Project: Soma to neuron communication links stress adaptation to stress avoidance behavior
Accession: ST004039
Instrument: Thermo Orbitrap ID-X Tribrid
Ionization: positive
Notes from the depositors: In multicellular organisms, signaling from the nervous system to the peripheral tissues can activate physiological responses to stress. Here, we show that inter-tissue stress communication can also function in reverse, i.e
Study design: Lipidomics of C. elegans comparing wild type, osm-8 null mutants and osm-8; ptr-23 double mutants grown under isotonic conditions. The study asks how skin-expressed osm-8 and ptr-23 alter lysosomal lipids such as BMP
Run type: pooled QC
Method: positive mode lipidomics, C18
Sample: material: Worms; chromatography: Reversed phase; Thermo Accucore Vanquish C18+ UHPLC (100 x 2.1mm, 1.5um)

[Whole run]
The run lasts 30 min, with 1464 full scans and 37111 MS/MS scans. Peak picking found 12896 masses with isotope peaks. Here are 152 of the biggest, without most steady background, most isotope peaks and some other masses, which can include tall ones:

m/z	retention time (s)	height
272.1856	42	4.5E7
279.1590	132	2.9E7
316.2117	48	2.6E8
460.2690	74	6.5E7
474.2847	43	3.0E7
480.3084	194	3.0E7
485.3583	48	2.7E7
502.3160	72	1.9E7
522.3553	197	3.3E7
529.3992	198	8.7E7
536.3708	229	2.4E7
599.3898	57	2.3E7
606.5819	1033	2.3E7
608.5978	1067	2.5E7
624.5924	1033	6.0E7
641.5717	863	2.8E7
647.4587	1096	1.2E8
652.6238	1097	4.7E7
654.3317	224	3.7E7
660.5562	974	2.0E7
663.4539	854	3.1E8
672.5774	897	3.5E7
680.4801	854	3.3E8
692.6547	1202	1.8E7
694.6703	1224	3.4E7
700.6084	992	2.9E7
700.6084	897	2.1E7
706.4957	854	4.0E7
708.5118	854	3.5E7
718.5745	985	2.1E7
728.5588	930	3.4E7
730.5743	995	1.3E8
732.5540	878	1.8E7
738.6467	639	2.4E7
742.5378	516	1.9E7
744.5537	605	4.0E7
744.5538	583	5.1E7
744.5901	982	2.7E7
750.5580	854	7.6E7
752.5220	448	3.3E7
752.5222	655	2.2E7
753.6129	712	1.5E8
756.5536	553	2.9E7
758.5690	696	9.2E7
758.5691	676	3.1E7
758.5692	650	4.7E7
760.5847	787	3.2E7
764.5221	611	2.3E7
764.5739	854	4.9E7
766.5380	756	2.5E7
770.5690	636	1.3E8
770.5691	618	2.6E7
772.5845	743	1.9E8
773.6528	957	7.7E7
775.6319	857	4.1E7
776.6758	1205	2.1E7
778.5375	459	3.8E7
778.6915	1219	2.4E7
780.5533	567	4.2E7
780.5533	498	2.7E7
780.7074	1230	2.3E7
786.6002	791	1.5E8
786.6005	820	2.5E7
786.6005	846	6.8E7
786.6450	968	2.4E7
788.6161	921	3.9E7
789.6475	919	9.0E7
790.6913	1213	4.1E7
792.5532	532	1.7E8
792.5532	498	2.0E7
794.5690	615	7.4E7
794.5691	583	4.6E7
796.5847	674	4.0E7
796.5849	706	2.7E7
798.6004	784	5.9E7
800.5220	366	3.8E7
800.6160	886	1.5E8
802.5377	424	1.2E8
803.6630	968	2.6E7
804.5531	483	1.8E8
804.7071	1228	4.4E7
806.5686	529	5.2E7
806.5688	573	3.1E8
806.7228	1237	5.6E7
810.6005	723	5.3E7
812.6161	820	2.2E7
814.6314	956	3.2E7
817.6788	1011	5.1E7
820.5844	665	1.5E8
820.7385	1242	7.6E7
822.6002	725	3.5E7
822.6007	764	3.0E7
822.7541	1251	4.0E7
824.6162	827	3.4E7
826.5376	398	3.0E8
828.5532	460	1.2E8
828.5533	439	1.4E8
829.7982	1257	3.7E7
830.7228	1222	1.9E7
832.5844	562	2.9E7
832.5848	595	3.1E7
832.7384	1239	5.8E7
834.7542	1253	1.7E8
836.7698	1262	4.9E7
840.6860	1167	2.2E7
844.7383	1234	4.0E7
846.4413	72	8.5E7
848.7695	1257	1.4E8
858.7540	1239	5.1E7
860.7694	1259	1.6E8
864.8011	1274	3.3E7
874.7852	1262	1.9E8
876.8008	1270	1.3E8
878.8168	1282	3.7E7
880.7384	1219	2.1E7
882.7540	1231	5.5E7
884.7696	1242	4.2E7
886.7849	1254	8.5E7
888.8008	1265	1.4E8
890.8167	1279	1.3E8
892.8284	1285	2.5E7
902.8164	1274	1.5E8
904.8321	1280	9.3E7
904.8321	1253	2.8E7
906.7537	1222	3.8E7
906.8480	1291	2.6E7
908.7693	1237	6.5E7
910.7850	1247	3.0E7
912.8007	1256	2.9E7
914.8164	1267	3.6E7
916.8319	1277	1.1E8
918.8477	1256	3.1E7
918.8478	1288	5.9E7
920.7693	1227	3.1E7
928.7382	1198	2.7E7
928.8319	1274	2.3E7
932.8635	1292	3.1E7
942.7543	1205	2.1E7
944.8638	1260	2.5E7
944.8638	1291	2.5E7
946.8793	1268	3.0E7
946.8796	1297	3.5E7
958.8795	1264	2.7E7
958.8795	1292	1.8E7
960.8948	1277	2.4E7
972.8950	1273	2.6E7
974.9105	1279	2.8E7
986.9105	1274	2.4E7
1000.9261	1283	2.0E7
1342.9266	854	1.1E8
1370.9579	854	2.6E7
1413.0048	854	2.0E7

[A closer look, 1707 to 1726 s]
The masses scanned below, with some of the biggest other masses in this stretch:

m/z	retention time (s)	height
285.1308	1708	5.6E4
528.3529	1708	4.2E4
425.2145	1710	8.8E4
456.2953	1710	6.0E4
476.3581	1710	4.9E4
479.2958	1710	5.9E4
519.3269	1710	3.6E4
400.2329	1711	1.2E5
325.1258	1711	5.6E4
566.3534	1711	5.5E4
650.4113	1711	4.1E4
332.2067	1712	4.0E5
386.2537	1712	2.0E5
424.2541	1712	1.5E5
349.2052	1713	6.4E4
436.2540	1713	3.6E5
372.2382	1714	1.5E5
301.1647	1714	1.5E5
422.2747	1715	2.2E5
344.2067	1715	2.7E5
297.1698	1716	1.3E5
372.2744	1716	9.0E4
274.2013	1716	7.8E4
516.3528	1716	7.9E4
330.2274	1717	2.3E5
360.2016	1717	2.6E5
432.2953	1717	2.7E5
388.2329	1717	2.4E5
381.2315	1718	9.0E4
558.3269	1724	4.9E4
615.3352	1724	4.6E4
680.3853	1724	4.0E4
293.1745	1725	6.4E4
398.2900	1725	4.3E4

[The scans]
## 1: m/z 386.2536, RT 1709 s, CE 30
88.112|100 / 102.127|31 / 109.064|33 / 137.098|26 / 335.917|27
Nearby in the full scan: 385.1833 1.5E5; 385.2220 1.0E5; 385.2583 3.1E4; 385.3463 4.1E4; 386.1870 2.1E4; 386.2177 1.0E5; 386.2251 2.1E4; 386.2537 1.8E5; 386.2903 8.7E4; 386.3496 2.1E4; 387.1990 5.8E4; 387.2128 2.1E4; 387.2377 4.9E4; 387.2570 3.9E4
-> The ion is C20H36NO6+. Confidence 0.95.
Annotated peaks: 88.112: C5H14N+ | 102.127: C6H16N+ | 109.064: C7H9O+

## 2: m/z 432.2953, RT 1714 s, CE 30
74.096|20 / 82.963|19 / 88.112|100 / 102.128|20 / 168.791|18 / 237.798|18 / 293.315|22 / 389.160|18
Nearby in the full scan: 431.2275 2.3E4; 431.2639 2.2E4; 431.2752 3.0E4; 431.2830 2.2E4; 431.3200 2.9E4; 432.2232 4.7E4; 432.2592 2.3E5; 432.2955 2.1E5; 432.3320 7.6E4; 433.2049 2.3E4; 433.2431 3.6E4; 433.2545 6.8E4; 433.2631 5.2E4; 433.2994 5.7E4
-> Ion formula probably C22H42NO7+. A better scan would help confirm this. Confidence 0.78. The spectrum may be mixed.
Annotated peaks: 74.096: C4H12N+ | 88.112: C5H14N+ | 102.128: C6H16N+

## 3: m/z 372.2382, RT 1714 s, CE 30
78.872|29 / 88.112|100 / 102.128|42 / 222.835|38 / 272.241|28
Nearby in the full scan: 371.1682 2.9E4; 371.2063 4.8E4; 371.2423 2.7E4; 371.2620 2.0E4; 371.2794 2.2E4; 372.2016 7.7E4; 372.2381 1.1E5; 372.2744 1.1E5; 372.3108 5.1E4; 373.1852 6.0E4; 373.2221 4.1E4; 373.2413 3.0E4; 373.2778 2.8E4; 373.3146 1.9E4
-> Ion formula probably C19H34NO6+. A better scan would help confirm this. Confidence 0.70. The spectrum may be mixed.
Annotated peaks: 88.112: C5H14N+ | 102.128: C6H16N+

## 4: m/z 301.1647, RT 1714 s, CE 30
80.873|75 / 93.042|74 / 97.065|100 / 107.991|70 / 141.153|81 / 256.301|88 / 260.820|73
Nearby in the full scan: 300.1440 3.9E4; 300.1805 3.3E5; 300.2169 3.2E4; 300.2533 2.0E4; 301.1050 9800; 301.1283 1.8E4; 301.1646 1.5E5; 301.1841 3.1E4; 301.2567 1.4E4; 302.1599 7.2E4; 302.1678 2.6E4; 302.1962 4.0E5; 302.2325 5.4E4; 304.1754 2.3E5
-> Ion formula probably C15H25O6+. Another ion of the same compound would help confirm this. Much of the strong signal is not assigned to this ion.

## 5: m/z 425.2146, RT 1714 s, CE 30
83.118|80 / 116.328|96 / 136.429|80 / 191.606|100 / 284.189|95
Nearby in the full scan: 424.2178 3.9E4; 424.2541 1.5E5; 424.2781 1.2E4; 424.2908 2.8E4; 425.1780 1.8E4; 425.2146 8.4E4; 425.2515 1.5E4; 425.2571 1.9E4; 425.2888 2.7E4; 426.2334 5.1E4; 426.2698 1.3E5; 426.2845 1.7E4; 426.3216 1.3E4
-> Ion formula probably C20H34NaO8+. Another ion of the same compound would help confirm this. Much of the strong signal is not assigned to this ion.

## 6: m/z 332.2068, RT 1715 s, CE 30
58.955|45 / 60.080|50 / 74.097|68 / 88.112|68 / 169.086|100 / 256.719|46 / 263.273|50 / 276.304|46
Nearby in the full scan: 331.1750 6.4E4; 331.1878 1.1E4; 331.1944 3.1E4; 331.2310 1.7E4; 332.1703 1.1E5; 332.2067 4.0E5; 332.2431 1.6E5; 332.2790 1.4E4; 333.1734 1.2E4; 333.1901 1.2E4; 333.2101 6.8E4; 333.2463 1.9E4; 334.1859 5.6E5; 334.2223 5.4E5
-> Ion formula probably C16H30NO6+. A better scan would help confirm this. Confidence 0.88.
Annotated peaks: 60.080: C3H10N+ | 74.097: C4H12N+ | 88.112: C5H14N+ | 169.086: C9H13O3+

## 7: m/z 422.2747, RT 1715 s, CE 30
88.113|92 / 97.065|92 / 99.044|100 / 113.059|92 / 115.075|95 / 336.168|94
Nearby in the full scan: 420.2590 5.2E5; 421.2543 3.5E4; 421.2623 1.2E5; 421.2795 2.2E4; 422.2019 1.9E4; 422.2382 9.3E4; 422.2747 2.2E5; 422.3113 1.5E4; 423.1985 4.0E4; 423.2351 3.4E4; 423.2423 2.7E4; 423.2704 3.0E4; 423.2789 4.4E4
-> Ion formula probably C20H40NO8+. Confidence 0.65.
Annotated peaks: 88.113: C5H14N+ | 97.065: C6H9O+ | 99.044: C5H7O2+ | 113.059: C6H9O2+ | 115.075: C6H11O2+

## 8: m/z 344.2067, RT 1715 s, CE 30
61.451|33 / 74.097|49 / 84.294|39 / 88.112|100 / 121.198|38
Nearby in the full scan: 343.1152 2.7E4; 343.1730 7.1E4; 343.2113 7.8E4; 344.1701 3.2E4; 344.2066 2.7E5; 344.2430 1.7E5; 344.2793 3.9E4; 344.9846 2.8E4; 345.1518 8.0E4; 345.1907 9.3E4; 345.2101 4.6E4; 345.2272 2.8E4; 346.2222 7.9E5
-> Ion formula probably C17H30NO6+. A better scan would help confirm this. Confidence 0.88. The spectrum may be mixed.
Annotated peaks: 74.097: C4H12N+ | 88.112: C5H14N+

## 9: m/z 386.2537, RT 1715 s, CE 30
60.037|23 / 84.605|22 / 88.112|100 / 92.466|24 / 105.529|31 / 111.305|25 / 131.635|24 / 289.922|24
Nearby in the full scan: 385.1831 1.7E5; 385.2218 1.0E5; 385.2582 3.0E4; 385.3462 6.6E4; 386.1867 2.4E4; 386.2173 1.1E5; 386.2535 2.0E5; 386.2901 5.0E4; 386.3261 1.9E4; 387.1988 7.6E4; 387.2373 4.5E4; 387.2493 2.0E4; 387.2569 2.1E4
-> The ion is C20H36NO6+. A better scan would help confirm this. Much of the strong signal is not assigned to this ion. The spectrum may be mixed.

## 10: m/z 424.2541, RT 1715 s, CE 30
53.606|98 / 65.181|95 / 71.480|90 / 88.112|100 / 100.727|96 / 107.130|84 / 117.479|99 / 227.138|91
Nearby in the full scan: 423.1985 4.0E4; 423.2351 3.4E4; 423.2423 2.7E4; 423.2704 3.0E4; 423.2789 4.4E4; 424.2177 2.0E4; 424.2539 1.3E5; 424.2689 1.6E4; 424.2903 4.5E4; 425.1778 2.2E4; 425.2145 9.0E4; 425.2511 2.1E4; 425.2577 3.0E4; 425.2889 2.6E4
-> Ion formula probably C19H38NO9+. Another ion of the same compound would help confirm this. Much of the strong signal is not assigned to this ion.

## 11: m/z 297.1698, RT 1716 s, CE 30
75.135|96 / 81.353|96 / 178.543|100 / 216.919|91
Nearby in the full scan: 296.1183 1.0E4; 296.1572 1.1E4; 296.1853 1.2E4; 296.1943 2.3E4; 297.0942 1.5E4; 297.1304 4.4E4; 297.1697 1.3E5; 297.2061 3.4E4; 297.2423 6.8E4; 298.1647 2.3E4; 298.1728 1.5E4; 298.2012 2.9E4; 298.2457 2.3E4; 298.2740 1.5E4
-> Ion formula probably C16H25O5+. Another ion of the same compound would help confirm this. Much of the strong signal is not assigned to this ion. The spectrum may be mixed.

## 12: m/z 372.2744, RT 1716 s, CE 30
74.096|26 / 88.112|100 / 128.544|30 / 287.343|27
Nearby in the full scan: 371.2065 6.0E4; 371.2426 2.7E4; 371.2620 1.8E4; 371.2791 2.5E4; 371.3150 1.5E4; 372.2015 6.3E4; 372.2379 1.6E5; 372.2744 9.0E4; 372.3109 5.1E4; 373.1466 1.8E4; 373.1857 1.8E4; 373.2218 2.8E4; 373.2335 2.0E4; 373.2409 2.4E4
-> Ion formula probably C20H38NO5+. Confidence 0.85. The spectrum may be mixed.
Possible structures for C20H34O5 [M+NH4]+ (probability): PGD1, CCCCCC(O)C=CC1C(=O)CC(O)C1CCCCCCC(=O)O 11% | not listed 89%
Annotated peaks: 74.096: C4H12N+ | 88.112: C5H14N+

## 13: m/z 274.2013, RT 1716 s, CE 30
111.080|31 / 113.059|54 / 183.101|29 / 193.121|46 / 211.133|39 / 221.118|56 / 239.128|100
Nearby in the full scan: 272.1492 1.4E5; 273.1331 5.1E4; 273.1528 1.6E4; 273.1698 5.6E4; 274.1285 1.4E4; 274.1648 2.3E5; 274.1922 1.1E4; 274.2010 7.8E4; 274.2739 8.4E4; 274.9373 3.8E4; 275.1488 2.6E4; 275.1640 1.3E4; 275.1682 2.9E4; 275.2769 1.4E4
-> Ion formula probably C14H28NO4+. The spectrum may be mixed.

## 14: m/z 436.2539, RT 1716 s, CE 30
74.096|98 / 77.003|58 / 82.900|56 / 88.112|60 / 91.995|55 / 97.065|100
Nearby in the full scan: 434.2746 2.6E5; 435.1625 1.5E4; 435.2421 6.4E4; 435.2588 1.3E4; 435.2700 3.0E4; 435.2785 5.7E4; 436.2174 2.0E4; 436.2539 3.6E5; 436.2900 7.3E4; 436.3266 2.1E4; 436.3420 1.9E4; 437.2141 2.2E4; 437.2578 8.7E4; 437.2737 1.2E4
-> Ion formula probably C20H38NO9+. Another ion of the same compound would help confirm this. Confidence 0.63.
Annotated peaks: 74.096: C4H12N+ | 88.112: C5H14N+ | 97.065: C6H9O+

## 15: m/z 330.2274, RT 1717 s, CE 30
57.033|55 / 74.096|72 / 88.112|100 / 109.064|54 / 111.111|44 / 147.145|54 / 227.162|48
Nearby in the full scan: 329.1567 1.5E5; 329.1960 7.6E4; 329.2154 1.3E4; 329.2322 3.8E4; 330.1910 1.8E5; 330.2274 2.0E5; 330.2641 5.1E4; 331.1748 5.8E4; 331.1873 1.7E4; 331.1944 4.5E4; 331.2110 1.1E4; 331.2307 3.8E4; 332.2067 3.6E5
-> Ion formula probably C17H32NO5+. Confidence 0.88. The spectrum may be mixed.
Annotated peaks: 57.033: C3H5O+ | 74.096: C4H12N+ | 88.112: C5H14N+ | 109.064: C7H9O+

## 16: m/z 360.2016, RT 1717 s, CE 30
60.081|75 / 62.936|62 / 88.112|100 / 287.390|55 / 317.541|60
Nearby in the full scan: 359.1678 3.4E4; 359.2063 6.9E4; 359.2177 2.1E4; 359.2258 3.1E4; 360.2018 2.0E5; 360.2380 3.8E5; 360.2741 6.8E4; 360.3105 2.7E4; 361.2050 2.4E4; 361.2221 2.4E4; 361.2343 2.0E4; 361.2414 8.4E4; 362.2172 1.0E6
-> Ion formula probably C17H30NO7+. A better scan would help confirm this. Much of the strong signal is not assigned to this ion. The spectrum may be mixed.

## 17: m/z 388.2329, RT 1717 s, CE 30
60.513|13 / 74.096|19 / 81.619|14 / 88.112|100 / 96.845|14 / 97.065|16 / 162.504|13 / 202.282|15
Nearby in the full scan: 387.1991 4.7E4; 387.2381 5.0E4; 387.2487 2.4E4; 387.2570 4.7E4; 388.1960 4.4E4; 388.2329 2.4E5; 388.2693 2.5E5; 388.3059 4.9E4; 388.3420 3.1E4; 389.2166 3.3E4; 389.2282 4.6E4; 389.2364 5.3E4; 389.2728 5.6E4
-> Ion formula probably C19H34NO7+. Confidence 0.85. The spectrum may be mixed.
Annotated peaks: 74.096: C4H12N+ | 88.112: C5H14N+ | 97.065: C6H9O+

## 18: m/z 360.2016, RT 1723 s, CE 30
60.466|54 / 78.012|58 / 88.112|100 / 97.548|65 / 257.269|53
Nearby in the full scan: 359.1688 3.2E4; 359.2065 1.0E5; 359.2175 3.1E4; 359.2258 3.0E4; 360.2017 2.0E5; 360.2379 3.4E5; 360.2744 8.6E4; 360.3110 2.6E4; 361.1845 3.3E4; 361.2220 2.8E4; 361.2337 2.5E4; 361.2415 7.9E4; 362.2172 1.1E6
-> Ion formula probably C17H30NO7+. A better scan would help confirm this. Much of the strong signal is not assigned to this ion. The spectrum may be mixed.

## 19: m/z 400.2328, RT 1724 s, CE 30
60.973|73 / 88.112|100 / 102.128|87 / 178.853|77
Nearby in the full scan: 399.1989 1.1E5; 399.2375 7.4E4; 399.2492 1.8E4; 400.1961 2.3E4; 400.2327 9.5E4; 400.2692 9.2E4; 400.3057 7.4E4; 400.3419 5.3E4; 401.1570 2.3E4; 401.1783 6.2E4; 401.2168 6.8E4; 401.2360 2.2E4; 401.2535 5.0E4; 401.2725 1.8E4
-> Ion formula probably C20H34NO7+. A better scan would help confirm this. Confidence 0.77. The spectrum may be mixed.
Annotated peaks: 88.112: C5H14N+ | 102.128: C6H16N+

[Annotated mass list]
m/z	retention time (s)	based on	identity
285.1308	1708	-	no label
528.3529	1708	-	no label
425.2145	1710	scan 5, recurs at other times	tentatively C20H34NaO8+ (the spectrum may be mixed) (perhaps background, or a peak's tail)
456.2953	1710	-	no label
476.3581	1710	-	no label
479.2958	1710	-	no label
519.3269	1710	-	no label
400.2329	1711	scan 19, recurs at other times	tentatively C20H34NO7+ (the spectrum may be mixed) (perhaps background, or a peak's tail)
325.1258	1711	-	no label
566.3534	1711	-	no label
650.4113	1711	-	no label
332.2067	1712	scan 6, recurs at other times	tentatively C16H30NO6+ (perhaps background, or a peak's tail)
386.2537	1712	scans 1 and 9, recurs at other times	C20H36NO6+ (perhaps background, or a peak's tail)
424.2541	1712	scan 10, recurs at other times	tentatively C19H38NO9+ (the spectrum may be mixed) (perhaps background, or a peak's tail)
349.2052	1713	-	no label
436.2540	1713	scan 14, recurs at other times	tentatively C20H38NO9+ (perhaps background, or a peak's tail)
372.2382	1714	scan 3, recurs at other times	tentatively C19H34NO6+ (the spectrum may be mixed) (perhaps background, or a peak's tail)
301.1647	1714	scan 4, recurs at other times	tentatively C15H25O6+ (the spectrum may be mixed) (perhaps background, or a peak's tail)
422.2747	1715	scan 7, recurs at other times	tentatively C20H40NO8+ (perhaps background, or a peak's tail)
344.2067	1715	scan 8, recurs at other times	tentatively C17H30NO6+ (the spectrum may be mixed) (perhaps background, or a peak's tail)
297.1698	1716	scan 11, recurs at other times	tentatively C16H25O5+ (the spectrum may be mixed) (perhaps background, or a peak's tail)
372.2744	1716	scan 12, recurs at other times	tentatively C20H38NO5+ (the spectrum may be mixed) (perhaps background, or a peak's tail)
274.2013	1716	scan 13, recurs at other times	tentatively C14H28NO4+ (the spectrum may be mixed) (perhaps background, or a peak's tail)
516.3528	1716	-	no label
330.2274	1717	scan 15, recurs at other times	tentatively C17H32NO5+ (the spectrum may be mixed) (perhaps background, or a peak's tail)
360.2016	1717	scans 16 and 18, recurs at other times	tentatively C17H30NO7+ (the spectrum may be mixed) (perhaps background, or a peak's tail)
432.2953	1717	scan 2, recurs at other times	tentatively C22H42NO7+ (the spectrum may be mixed) (perhaps background, or a peak's tail)
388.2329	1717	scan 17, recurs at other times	tentatively C19H34NO7+ (the spectrum may be mixed) (perhaps background, or a peak's tail)
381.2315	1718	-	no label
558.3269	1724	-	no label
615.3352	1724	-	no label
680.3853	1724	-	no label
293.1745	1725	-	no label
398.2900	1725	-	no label